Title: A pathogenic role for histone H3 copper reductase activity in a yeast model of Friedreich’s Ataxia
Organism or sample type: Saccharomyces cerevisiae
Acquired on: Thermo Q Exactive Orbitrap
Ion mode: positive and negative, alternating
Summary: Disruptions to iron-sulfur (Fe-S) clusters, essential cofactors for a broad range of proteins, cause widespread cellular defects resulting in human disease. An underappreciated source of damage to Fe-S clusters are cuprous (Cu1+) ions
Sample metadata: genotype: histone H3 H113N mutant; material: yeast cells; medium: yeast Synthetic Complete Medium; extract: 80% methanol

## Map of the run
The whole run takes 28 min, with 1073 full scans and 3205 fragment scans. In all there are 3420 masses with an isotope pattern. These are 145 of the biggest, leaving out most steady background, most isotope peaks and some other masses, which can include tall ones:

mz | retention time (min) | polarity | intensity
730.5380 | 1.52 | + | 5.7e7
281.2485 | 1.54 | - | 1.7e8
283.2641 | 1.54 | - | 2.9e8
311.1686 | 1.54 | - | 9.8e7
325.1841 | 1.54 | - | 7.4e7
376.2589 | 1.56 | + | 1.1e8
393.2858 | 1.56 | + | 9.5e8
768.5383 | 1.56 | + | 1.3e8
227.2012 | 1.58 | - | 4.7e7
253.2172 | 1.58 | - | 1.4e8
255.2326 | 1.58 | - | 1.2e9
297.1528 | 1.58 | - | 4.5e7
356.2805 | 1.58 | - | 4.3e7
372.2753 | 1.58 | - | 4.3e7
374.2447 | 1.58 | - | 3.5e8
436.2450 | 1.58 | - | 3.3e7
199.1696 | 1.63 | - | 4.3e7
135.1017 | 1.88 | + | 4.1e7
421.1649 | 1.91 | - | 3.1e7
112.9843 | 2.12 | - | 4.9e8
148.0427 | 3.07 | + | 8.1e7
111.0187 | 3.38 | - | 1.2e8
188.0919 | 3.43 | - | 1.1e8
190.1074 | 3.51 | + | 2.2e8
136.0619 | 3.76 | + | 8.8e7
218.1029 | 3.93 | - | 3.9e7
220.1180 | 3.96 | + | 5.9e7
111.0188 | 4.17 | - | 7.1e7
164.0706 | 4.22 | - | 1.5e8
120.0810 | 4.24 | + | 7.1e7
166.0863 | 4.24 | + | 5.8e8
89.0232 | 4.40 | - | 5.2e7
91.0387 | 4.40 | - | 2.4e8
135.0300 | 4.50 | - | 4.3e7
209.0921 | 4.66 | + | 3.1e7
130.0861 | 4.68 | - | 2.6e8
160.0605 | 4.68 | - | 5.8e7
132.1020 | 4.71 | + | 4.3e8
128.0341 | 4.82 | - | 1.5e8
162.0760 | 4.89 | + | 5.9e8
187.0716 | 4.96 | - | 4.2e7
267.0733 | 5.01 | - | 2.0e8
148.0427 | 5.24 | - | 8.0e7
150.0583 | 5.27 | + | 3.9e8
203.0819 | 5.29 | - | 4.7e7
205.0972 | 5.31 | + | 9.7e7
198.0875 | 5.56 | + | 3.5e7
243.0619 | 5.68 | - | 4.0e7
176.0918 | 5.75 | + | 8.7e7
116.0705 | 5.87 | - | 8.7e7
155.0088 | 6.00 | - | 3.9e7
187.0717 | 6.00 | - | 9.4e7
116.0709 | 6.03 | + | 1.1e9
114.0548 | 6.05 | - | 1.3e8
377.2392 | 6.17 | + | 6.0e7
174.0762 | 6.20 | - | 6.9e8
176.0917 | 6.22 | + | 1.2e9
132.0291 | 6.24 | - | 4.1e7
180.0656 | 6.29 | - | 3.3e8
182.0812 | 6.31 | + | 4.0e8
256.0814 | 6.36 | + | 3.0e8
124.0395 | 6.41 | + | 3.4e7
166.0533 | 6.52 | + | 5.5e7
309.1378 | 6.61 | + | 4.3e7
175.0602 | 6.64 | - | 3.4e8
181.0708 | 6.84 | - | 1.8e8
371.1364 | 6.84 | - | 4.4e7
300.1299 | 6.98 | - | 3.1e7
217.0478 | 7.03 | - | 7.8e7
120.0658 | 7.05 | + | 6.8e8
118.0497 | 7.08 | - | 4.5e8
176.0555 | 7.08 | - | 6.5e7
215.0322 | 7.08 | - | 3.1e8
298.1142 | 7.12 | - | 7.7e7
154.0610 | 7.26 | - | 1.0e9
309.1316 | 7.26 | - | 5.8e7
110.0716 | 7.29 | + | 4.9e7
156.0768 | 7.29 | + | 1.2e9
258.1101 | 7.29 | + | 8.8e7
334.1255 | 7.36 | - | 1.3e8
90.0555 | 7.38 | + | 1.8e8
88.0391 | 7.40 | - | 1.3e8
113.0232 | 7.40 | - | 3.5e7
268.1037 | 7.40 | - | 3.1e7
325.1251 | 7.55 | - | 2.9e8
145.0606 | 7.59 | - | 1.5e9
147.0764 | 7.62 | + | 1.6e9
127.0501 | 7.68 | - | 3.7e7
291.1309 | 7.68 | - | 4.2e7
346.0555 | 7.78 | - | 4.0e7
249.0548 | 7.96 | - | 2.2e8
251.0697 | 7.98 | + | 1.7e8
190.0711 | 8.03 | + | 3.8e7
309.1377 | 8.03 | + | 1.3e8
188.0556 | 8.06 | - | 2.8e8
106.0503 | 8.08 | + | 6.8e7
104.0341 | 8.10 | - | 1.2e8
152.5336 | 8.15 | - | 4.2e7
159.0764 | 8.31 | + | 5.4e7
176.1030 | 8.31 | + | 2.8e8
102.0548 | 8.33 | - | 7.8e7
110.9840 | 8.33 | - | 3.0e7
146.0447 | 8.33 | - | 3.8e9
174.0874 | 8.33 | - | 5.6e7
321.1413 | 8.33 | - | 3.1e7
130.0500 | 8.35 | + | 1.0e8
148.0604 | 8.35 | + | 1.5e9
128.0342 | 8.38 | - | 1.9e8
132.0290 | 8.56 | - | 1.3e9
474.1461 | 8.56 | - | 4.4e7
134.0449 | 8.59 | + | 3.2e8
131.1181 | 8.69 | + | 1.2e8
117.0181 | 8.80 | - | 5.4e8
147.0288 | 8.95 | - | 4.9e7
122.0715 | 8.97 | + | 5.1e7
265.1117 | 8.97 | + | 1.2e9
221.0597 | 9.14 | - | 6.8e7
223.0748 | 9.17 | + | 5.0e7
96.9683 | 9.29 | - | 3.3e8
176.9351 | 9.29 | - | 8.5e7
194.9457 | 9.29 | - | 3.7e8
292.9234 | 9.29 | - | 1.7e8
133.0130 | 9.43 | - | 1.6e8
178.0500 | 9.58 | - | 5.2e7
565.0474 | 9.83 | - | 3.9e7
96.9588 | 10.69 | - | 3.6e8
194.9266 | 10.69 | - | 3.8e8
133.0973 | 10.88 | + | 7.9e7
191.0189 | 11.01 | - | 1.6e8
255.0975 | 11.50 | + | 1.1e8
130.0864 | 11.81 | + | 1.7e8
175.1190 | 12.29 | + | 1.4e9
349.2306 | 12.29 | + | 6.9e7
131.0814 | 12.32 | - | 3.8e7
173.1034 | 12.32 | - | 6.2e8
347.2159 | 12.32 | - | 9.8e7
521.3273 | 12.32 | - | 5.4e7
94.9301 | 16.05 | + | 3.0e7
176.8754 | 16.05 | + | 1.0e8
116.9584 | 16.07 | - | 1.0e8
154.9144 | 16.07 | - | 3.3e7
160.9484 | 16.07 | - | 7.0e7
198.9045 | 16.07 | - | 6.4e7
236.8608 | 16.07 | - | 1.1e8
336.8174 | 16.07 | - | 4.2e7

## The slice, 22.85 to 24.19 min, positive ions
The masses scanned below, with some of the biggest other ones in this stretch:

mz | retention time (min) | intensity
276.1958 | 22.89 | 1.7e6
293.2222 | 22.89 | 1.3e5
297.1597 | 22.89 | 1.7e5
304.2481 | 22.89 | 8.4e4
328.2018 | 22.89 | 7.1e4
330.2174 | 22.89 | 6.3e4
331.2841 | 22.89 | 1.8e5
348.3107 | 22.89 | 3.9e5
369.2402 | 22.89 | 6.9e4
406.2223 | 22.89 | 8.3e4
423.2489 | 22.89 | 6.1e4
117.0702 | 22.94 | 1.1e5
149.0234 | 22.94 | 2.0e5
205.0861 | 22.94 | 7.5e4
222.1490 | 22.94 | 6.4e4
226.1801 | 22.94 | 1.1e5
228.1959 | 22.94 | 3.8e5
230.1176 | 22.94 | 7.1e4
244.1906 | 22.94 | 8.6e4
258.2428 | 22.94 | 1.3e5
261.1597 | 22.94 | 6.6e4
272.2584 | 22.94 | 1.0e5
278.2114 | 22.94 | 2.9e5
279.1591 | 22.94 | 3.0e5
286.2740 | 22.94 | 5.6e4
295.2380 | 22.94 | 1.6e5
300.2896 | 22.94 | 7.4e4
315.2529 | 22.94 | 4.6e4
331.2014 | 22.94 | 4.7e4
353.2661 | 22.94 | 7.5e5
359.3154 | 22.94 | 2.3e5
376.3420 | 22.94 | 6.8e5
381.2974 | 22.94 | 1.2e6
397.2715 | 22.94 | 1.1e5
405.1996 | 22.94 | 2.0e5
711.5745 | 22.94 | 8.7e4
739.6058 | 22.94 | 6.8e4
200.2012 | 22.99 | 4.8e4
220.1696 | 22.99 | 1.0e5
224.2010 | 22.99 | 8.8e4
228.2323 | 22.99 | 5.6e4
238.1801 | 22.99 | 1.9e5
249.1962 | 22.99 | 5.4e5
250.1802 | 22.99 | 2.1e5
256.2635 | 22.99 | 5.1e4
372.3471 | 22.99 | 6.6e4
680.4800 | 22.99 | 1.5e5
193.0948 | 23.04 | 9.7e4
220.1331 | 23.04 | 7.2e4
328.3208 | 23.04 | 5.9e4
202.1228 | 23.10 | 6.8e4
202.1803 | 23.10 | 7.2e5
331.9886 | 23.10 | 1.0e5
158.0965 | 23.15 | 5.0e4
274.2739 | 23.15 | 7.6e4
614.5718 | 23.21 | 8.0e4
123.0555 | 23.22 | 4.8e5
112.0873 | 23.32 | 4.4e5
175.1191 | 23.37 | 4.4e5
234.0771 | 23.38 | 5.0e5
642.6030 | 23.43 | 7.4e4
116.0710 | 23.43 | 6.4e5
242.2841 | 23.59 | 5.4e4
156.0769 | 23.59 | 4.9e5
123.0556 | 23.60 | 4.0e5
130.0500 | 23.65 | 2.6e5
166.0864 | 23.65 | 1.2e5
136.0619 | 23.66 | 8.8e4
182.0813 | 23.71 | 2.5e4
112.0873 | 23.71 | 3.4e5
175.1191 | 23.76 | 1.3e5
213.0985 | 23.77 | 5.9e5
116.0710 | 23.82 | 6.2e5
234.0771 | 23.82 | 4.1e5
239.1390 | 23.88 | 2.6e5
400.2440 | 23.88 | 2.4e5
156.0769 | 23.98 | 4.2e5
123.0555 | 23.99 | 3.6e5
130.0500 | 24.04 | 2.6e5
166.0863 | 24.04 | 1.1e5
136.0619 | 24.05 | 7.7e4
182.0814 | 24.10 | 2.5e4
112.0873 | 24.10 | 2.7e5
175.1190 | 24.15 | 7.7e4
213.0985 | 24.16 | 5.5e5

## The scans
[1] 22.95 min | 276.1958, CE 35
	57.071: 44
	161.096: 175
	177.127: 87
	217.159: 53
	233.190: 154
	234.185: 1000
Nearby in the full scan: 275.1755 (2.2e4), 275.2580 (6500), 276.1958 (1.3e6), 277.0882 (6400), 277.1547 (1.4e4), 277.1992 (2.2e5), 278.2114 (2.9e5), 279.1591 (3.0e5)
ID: Composition C17H26NO2+; not identified further.
Peaks:
- m/z 234.185 C15H24NO+ loss of C2H2O
- m/z 233.190 C16H25O+ loss of HNCO
- m/z 217.159 C15H21O+ loss of C2H5NO
- m/z 177.127 C12H17O+ loss of C5H9NO
- m/z 161.096 C11H13O+
- m/z 57.071 C4H9+

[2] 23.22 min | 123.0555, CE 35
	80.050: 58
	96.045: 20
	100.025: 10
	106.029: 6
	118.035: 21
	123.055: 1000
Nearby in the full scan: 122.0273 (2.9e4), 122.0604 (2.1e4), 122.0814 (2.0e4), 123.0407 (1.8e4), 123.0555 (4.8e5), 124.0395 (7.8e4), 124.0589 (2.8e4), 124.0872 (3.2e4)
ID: [M+H]+ of C6H6N2O; a weak lead is Nicotinamide, NC(=O)c1cccnc1 or something close to it. Likely class: Pyridines and derivatives.
Candidates for C6H6N2O [M+H]+, with the chance of each:
- 45% Nicotinamide, NC(=O)c1cccnc1
- 4% Isonicotinamide, NC(=O)c1ccncc1
- 51% none of these
Peaks:
- m/z 123.055 C6H7N2O+ (precursor)
- m/z 106.029 C6H4NO+ loss of NH3
- m/z 96.045 C5H6NO+ loss of HCN
- m/z 80.050 C5H6N+ loss of HNCO

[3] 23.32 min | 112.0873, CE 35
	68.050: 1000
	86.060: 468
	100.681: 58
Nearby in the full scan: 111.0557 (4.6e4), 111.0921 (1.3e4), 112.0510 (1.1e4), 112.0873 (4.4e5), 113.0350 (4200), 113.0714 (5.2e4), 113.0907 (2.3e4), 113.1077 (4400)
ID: Ion C5H10N3+, likely [M+H]+ of C5H9N3; structure open.
Candidates for C5H9N3 [M+H]+, with the chance of each:
- 24% Histamine, NCCc1c[nH]cn1
- 76% none of these
Peaks:
- m/z 68.050 C4H6N+ loss of CH4N2

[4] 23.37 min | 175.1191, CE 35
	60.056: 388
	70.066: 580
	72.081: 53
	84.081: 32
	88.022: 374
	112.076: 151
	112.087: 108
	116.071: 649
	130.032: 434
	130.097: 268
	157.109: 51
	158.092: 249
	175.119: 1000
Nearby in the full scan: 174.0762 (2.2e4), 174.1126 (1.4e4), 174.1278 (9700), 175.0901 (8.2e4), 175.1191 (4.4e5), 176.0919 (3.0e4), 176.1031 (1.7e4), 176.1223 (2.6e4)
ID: [M+H]+ of C6H14N4O2; a weak lead is Arginine, NC(N)=NCCCC(N)C(=O)O or something close to it. Likely class: Carboxylic acids and derivatives.
Candidates for C6H14N4O2 [M+H]+, with the chance of each:
- 35% Arginine, NC(N)=NCCCC(N)C(=O)O
- 65% none of these
Peaks:
- m/z 175.119 C6H15N4O2+ (precursor)
- m/z 158.092 C6H12N3O2+ loss of NH3
- m/z 157.109 C6H13N4O+ loss of H2O
- m/z 130.097 C5H12N3O+ loss of CH3NO
- m/z 116.071 C5H10NO2+ loss of CH5N3
- m/z 112.087 C5H10N3+ loss of CH5NO2
- m/z 84.081 C5H10N+ loss of CH5N3O2
- m/z 72.081 C4H10N+
- m/z 70.066 C4H8N+

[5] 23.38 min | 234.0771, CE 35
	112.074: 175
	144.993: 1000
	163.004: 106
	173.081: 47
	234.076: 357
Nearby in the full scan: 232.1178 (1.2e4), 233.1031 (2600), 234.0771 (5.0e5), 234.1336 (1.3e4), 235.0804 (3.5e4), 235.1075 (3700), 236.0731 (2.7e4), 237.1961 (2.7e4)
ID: Ion C7H17NNaO4S+, likely [M+Na]+ of C7H17NO4S; structure open. Likely class: Organic sulfonic acids and derivatives.
Candidates for C7H17NO4S [M+Na]+, with the chance of each:
- 35% C[N+](C)(CCO)CCCS(=O)(=O)[O-]
- 65% none of these
Peaks:
- m/z 234.076 C7H17NNaO4S+ (precursor)
- m/z 163.004 C3H8NaO4S+ loss of C4H9N
- m/z 144.993 C3H6NaO3S+ loss of C4H11NO
- m/z 112.074 C4H11NNaO+

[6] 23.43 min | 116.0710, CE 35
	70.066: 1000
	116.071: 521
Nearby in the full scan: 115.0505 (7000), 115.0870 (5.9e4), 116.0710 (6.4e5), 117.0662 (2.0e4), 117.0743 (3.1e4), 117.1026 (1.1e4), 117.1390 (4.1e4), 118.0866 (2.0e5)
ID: Ion C5H10NO2+, likely [M+H]+ of C5H9NO2; structure open. Likely class: Carboxylic acids and derivatives. A better scan would help confirm this.
Candidates for C5H9NO2 [M+H]+, with the chance of each:
- 29% Proline, O=C(O)C1CCCN1
- 4% Allylglycine, C=CCC(N)C(=O)O
- 67% none of these
Peaks:
- m/z 116.071 C5H10NO2+ (precursor)
- m/z 70.066 C4H8N+ loss of CH2O2

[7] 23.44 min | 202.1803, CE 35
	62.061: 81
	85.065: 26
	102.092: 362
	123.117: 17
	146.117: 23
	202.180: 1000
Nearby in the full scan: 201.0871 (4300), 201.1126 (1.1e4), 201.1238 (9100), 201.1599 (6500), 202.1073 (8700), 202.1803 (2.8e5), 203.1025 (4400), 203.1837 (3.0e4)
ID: Neutral formula C11H23NO2 ([M+H]+); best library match 4-Hydroxy-1-(2-hydroxyethyl)-2,2,6,6-tetramethylpiperidine, SMILES CC1(C)CC(O)CC(C)(C)N1CCO.
Peaks:
- m/z 202.180 C11H24NO2+ (precursor)
- m/z 146.117 C7H16NO2+ loss of C4H8
- m/z 123.117 C9H15+
- m/z 102.092 C5H12NO+
- m/z 85.065 C5H9O+
- m/z 62.061 C2H8NO+

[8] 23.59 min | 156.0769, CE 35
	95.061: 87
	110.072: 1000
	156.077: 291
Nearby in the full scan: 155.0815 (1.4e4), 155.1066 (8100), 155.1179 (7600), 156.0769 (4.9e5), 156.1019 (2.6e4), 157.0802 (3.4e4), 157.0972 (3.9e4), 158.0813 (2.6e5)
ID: [M+H]+ of C6H9N3O2; probably histidine, NC(Cc1c[nH]cn1)C(=O)O or a near isomer. Likely class: Carboxylic acids and derivatives.
Candidates for C6H9N3O2 [M+H]+, with the chance of each:
- 49% histidine, NC(Cc1c[nH]cn1)C(=O)O
- 51% none of these
Peaks:
- m/z 156.077 C6H10N3O2+ (precursor)
- m/z 110.072 C5H8N3+ loss of CH2O2
- m/z 95.061 C5H7N2+ loss of CH3NO2

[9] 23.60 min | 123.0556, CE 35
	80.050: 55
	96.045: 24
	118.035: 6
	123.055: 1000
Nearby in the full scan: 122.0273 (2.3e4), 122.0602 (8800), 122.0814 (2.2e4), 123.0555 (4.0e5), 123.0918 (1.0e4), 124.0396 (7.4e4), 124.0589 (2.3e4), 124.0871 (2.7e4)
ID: Ion C6H7N2O+, likely [M+H]+ of C6H6N2O; structure open.
Candidates for C6H6N2O [M+H]+, with the chance of each:
- 44% Nicotinamide, NC(=O)c1cccnc1
- 23% Isonicotinamide, NC(=O)c1ccncc1
- 33% none of these
Peaks:
- m/z 123.055 C6H7N2O+ (precursor)
- m/z 96.045 C5H6NO+ loss of HCN
- m/z 80.050 C5H6N+ loss of HNCO

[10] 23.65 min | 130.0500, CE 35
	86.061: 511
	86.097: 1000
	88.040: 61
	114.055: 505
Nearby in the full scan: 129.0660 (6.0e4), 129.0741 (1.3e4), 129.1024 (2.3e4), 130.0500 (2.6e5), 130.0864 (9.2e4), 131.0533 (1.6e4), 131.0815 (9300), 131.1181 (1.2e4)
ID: Best ion formula, uncertain: C5H8NO3+.

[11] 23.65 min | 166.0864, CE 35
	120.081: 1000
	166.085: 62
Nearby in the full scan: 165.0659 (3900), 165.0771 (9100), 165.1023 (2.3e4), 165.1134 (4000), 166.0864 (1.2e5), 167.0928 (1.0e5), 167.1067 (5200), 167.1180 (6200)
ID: [M+H]+ of C9H11NO2; probably Phenylalanine, NC(Cc1ccccc1)C(=O)O or a near isomer. Likely class: Carboxylic acids and derivatives.
Candidates for C9H11NO2 [M+H]+, with the chance of each:
- 47% Phenylalanine, NC(Cc1ccccc1)C(=O)O
- 53% none of these
Peaks:
- m/z 166.085 C9H12NO2+ (precursor)
- m/z 120.081 C8H10N+ loss of CH2O2

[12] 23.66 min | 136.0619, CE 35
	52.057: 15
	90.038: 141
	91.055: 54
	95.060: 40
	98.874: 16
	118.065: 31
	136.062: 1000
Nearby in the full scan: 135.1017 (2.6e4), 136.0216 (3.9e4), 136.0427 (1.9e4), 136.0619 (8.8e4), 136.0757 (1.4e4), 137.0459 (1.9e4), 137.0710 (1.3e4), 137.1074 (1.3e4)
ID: Best ion formula, uncertain: C5H6N5+. The spectrum may be mixed.

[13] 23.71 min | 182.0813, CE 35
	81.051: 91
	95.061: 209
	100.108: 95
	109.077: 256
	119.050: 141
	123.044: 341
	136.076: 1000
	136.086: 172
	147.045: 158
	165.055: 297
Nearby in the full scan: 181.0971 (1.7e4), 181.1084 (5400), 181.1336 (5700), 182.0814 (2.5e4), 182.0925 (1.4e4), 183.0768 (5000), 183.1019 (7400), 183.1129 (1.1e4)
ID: Likely Tyrosine, NC(Cc1ccc(O)cc1)C(=O)O (C9H11NO3, [M+H]+). Likely class: Carboxylic acids and derivatives.
Candidates for C9H11NO3 [M+H]+, with the chance of each:
- 90% Tyrosine, NC(Cc1ccc(O)cc1)C(=O)O
- 10% none of these
Peaks:
- m/z 165.055 C9H9O3+ loss of NH3
- m/z 147.045 C9H7O2+ loss of H2O + NH3
- m/z 136.076 C8H10NO+ tyrosine immonium
- m/z 123.044 C7H7O2+ loss of C2H5NO
- m/z 119.050 C8H7O+ loss of CH5NO2

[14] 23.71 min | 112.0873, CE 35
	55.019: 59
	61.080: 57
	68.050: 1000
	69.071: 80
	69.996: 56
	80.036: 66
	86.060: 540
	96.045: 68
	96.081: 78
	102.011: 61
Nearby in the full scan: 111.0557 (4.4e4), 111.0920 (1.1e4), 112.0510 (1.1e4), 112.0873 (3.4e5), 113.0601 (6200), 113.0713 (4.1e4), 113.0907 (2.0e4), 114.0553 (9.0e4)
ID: Ion C5H10N3+, likely [M+H]+ of C5H9N3; structure open.
Candidates for C5H9N3 [M+H]+, with the chance of each:
- 24% Histamine, NCCc1c[nH]cn1
- 76% none of these
Peaks:
- m/z 68.050 C4H6N+ loss of CH4N2

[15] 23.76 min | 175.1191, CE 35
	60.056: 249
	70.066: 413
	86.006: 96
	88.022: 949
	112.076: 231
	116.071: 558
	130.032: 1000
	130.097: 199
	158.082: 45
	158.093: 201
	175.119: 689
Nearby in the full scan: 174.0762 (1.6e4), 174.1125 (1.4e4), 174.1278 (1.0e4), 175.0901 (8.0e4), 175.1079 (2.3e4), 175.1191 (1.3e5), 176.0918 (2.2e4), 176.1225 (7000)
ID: Tentatively Arginine, NC(N)=NCCCC(N)C(=O)O (C6H14N4O2, [M+H]+).

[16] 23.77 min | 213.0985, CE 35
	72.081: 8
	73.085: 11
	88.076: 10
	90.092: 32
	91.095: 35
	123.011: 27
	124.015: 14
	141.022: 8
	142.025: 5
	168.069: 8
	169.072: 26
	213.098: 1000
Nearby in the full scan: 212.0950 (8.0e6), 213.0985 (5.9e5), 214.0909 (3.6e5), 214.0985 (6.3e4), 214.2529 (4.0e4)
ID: Composition C7H18NO4S+; not identified further. Likely class: Organic sulfonic acids and derivatives. What was isolated is the M+1 isotope of that ion.

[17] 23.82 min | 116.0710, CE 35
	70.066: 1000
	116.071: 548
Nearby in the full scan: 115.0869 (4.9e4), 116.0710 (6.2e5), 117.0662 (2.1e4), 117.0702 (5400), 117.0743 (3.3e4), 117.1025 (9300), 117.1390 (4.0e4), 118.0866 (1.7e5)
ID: Likely Proline, O=C(O)C1CCCN1 (C5H9NO2, [M+H]+). Likely class: Carboxylic acids and derivatives. A better scan would help confirm this.
Candidates for C5H9NO2 [M+H]+, with the chance of each:
- 85% Proline, O=C(O)C1CCCN1
- 15% none of these
Peaks:
- m/z 116.071 C5H10NO2+ (precursor)
- m/z 70.066 C4H8N+ pyrrolinium (proline/pyrrolidine immonium)

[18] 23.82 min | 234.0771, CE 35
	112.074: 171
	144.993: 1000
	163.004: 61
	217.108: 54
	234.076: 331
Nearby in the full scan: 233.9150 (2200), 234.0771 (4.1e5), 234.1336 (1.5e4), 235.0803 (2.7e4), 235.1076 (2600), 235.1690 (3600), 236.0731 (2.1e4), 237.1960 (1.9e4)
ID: Ion C7H17NNaO4S+, likely [M+Na]+ of C7H17NO4S; structure open. Likely class: Organic sulfonic acids and derivatives.
Candidates for C7H17NO4S [M+Na]+, with the chance of each:
- 35% C[N+](C)(CCO)CCCS(=O)(=O)[O-]
- 65% none of these
Peaks:
- m/z 234.076 C7H17NNaO4S+ (precursor)
- m/z 163.004 C3H8NaO4S+ loss of C4H9N
- m/z 144.993 C3H6NaO3S+ loss of C4H11NO
- m/z 112.074 C4H11NNaO+

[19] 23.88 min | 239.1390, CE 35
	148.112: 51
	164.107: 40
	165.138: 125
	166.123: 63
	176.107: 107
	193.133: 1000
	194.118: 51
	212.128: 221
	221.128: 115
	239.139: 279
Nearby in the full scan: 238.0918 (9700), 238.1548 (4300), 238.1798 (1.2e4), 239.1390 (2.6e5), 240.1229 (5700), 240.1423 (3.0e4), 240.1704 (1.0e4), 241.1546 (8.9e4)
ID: Composition C12H19N2O3+; not identified further. Likely class: Carboxylic acids and derivatives.
Candidates for C12H18N2O3 [M+H]+, with the chance of each:
- 4% O=C(O)C1C2CNCC(C2)C2CCCC(=O)N21
- 4% 2-amino-6-(2-formyl-5-methylpyrrol-1-yl)hexanoic acid, Cc1ccc(C=O)n1CCCCC(N)C(=O)O (in silico)
- 3% O=C(O)C1CC2(CN1)CC1(CCCC1)NC2=O
- 89% none of these
Peaks:
- m/z 239.139 C12H19N2O3+ (precursor)
- m/z 221.128 C12H17N2O2+ loss of H2O
- m/z 212.128 C11H18NO3+ loss of HCN
- m/z 194.118 C11H16NO2+ loss of CH3NO
- m/z 193.133 C11H17N2O+ loss of CH2O2
- m/z 176.107 C11H14NO+ loss of CH5NO2
- m/z 166.123 C10H16NO+ loss of C2H3NO2
- m/z 165.138 C10H17N2+ loss of C2H2O3
- m/z 164.107 C10H14NO+ loss of C2H5NO2
- m/z 148.112 C10H14N+ loss of C2H5NO3

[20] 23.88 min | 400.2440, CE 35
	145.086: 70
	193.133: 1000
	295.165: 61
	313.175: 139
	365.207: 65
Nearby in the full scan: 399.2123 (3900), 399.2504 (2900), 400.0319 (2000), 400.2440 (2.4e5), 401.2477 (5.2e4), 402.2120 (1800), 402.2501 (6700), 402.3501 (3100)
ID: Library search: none. Ranked ion formulas (unconfirmed): C19H34N3O6+ 0.88. If right, neutral C19H33N3O6, [M+H]+. Assuming C19H34N3O6+: assigned product ions: 365.207 C19H29N2O5+, 313.175 C15H25N2O5+, 295.165 C15H23N2O4+, 193.133 C11H17N2O+, 145.086 C7H13O3+.

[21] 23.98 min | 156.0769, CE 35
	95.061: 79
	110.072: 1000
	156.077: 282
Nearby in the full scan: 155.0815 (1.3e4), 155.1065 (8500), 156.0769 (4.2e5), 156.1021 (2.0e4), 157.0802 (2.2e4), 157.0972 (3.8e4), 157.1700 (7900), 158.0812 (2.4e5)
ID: [M+H]+ of C6H9N3O2; probably histidine, NC(Cc1c[nH]cn1)C(=O)O or a near isomer. Likely class: Carboxylic acids and derivatives.
Candidates for C6H9N3O2 [M+H]+, with the chance of each:
- 49% histidine, NC(Cc1c[nH]cn1)C(=O)O
- 51% none of these
Peaks:
- m/z 156.077 C6H10N3O2+ (precursor)
- m/z 110.072 C5H8N3+ loss of CH2O2
- m/z 95.061 C5H7N2+ loss of CH3NO2

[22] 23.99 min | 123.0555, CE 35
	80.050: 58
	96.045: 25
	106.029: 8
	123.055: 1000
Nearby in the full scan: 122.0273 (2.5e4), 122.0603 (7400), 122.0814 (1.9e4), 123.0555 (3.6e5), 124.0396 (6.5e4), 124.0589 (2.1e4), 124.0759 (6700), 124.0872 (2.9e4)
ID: Tentatively Nicotinamide, NC(=O)c1cccnc1 (C6H6N2O, [M+H]+). Likely class: Pyridines and derivatives.
Candidates for C6H6N2O [M+H]+, with the chance of each:
- 65% Nicotinamide, NC(=O)c1cccnc1
- 35% none of these
Peaks:
- m/z 123.055 C6H7N2O+ (precursor)
- m/z 106.029 C6H4NO+ loss of NH3
- m/z 96.045 C5H6NO+ loss of HCN
- m/z 80.050 C5H6N+ loss of HNCO

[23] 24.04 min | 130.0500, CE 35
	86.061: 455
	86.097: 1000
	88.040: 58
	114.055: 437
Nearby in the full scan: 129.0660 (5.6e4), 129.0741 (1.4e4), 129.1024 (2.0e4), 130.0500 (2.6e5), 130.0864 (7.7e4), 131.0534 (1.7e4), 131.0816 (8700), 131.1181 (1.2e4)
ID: Best ion formula, uncertain: C5H8NO3+. Much of the strong signal is not assigned to this ion.

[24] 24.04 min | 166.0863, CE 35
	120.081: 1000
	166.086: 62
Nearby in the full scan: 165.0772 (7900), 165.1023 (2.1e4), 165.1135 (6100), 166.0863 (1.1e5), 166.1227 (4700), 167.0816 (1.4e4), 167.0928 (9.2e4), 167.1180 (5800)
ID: [M+H]+ of C9H11NO2; probably Phenylalanine, NC(Cc1ccccc1)C(=O)O or a near isomer. Likely class: Carboxylic acids and derivatives.
Candidates for C9H11NO2 [M+H]+, with the chance of each:
- 47% Phenylalanine, NC(Cc1ccccc1)C(=O)O
- 53% none of these
Peaks:
- m/z 166.086 C9H12NO2+ (precursor)
- m/z 120.081 C8H10N+ loss of CH2O2

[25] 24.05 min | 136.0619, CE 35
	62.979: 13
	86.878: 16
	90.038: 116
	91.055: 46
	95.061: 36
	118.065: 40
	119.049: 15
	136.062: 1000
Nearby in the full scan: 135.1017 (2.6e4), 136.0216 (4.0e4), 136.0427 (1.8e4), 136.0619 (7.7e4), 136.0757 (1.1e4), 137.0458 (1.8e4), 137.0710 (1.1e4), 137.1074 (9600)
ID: Best ion formula, uncertain: C5H6N5+. The spectrum may be mixed.

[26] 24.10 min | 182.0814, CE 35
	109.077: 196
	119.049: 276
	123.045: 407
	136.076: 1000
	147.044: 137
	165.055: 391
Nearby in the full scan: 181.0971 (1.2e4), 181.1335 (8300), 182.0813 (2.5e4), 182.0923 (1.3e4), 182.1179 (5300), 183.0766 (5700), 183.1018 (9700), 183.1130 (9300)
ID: [M+H]+ of C9H11NO3; probably Tyrosine, NC(Cc1ccc(O)cc1)C(=O)O or a near isomer. Likely class: Carboxylic acids and derivatives.
Candidates for C9H11NO3 [M+H]+, with the chance of each:
- 45% Tyrosine, NC(Cc1ccc(O)cc1)C(=O)O
- 55% none of these
Peaks:
- m/z 165.055 C9H9O3+ loss of NH3
- m/z 147.044 C9H7O2+ loss of H2O + NH3
- m/z 136.076 C8H10NO+ loss of CH2O2
- m/z 123.045 C7H7O2+ loss of C2H5NO
- m/z 119.049 C8H7O+ loss of CH5NO2

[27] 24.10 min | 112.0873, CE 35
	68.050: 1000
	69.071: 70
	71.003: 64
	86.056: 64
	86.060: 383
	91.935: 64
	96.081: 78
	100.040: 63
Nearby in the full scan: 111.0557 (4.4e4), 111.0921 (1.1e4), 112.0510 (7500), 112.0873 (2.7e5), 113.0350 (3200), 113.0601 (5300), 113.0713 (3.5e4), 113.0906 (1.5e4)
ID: Best ion formula, uncertain: C5H10N3+. This spectrum alone may not be enough to confirm it.
Candidates for C5H9N3 [M+H]+, with the chance of each:
- 26% Histamine, NCCc1c[nH]cn1
- 74% none of these
Peaks:
- m/z 68.050 C4H6N+ loss of CH4N2

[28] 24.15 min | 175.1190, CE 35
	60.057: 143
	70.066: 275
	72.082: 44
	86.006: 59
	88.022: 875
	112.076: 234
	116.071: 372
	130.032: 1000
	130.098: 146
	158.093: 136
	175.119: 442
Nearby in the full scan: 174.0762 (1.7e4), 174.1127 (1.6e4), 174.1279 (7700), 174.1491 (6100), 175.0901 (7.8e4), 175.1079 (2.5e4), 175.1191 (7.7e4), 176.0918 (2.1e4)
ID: Tentatively Arginine, NC(N)=NCCCC(N)C(=O)O (C6H14N4O2, [M+H]+). Much of the strong signal is not assigned to this ion. The spectrum may be mixed.

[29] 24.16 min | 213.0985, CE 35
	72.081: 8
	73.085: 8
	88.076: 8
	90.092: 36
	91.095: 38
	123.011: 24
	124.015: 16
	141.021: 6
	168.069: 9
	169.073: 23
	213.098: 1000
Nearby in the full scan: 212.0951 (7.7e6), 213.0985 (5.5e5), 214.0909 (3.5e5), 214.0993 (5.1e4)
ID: Composition C7H18NO4S+; not identified further. Likely class: Organic sulfonic acids and derivatives. What was isolated is the M+1 isotope of that ion.

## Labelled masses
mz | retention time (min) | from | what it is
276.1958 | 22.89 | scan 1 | C17H26NO2+
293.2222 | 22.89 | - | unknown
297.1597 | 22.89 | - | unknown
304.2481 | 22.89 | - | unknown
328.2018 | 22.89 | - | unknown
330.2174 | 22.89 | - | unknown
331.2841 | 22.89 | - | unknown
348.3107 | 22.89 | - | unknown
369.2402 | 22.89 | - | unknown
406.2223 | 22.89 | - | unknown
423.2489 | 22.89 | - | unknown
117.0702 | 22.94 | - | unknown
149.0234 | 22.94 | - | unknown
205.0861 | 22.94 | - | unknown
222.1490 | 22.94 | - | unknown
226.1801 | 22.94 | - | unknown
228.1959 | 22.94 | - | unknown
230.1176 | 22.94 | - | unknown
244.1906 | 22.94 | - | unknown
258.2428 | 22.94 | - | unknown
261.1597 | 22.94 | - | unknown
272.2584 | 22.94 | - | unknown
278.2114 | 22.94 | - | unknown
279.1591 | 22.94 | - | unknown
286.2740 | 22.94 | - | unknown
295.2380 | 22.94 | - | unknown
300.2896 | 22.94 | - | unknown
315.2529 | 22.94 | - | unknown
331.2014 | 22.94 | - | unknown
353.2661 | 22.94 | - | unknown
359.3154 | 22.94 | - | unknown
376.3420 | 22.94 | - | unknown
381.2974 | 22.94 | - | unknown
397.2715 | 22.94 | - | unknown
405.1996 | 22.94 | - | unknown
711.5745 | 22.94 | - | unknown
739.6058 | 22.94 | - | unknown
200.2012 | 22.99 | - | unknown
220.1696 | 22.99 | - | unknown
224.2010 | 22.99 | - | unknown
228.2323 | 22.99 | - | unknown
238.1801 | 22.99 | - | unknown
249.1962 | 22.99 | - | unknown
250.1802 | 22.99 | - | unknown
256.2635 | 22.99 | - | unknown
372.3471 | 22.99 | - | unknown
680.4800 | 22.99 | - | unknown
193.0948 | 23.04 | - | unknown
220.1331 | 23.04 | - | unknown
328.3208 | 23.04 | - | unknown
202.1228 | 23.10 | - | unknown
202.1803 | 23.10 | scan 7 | putatively 4-Hydroxy-1-(2-hydroxyethyl)-2,2,6,6-tetramethylpiperidine, C11H23NO2 [M+H]+, usually a lab contaminant
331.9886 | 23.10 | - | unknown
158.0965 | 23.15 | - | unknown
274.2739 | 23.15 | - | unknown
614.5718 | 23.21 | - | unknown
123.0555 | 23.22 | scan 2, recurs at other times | tentatively Nicotinamide or an isomer, C6H6N2O [M+H]+ (perhaps background, or a peak's tail)
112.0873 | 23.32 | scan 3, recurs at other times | probably C5H9N3 [M+H]+ (perhaps background, or a peak's tail)
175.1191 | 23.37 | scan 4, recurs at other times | tentatively Arginine or an isomer, C6H14N4O2 [M+H]+ (perhaps background, or a peak's tail)
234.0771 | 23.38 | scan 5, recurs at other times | probably C7H17NO4S [M+Na]+ (perhaps background, or a peak's tail)
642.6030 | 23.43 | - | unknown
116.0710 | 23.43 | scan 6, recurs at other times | probably C5H9NO2 [M+H]+ (perhaps background, or a peak's tail)
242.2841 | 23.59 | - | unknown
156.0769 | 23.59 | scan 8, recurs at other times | likely histidine or an isomer, C6H9N3O2 [M+H]+ (perhaps background, or a peak's tail)
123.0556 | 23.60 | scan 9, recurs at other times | probably C6H6N2O [M+H]+ (perhaps background, or a peak's tail)
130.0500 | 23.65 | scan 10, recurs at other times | tentatively C5H8NO3+ (perhaps background, or a peak's tail)
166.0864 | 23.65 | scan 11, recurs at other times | likely Phenylalanine or an isomer, C9H11NO2 [M+H]+ (perhaps background, or a peak's tail)
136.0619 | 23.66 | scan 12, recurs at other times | tentatively C5H6N5+ (the spectrum may be mixed) (perhaps background, or a peak's tail)
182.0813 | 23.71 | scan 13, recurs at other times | likely Tyrosine, C9H11NO3 [M+H]+ (perhaps background, or a peak's tail)
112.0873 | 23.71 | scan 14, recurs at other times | probably C5H9N3 [M+H]+ (perhaps background, or a peak's tail)
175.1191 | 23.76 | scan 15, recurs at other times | tentatively Arginine, C6H14N4O2 [M+H]+ (perhaps background, or a peak's tail)
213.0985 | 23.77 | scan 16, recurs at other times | perhaps an isotope peak of C7H18NO4S+ (perhaps background, or a peak's tail)
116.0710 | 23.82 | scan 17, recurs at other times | likely Proline, C5H9NO2 [M+H]+ (perhaps background, or a peak's tail)
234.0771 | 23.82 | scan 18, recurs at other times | probably C7H17NO4S [M+Na]+ (perhaps background, or a peak's tail)
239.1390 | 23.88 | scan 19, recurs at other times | C12H19N2O3+ (perhaps background, or a peak's tail)
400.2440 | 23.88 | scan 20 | unknown
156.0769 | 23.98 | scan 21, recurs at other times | likely histidine or an isomer, C6H9N3O2 [M+H]+ (perhaps background, or a peak's tail)
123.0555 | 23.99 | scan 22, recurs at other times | tentatively Nicotinamide, C6H6N2O [M+H]+ (perhaps background, or a peak's tail)
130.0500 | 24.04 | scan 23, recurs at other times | tentatively C5H8NO3+ (the spectrum may be mixed) (perhaps background, or a peak's tail)
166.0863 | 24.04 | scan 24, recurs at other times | likely Phenylalanine or an isomer, C9H11NO2 [M+H]+ (perhaps background, or a peak's tail)
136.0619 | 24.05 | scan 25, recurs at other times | tentatively C5H6N5+ (the spectrum may be mixed) (perhaps background, or a peak's tail)
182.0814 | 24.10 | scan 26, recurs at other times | likely Tyrosine or an isomer, C9H11NO3 [M+H]+ (perhaps background, or a peak's tail)
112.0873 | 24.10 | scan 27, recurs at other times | tentatively C5H10N3+ (perhaps background, or a peak's tail)
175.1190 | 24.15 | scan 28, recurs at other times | tentatively Arginine, C6H14N4O2 [M+H]+ (the spectrum may be mixed) (perhaps background, or a peak's tail)
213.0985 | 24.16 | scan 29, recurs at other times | perhaps an isotope peak of C7H18NO4S+ (perhaps background, or a peak's tail)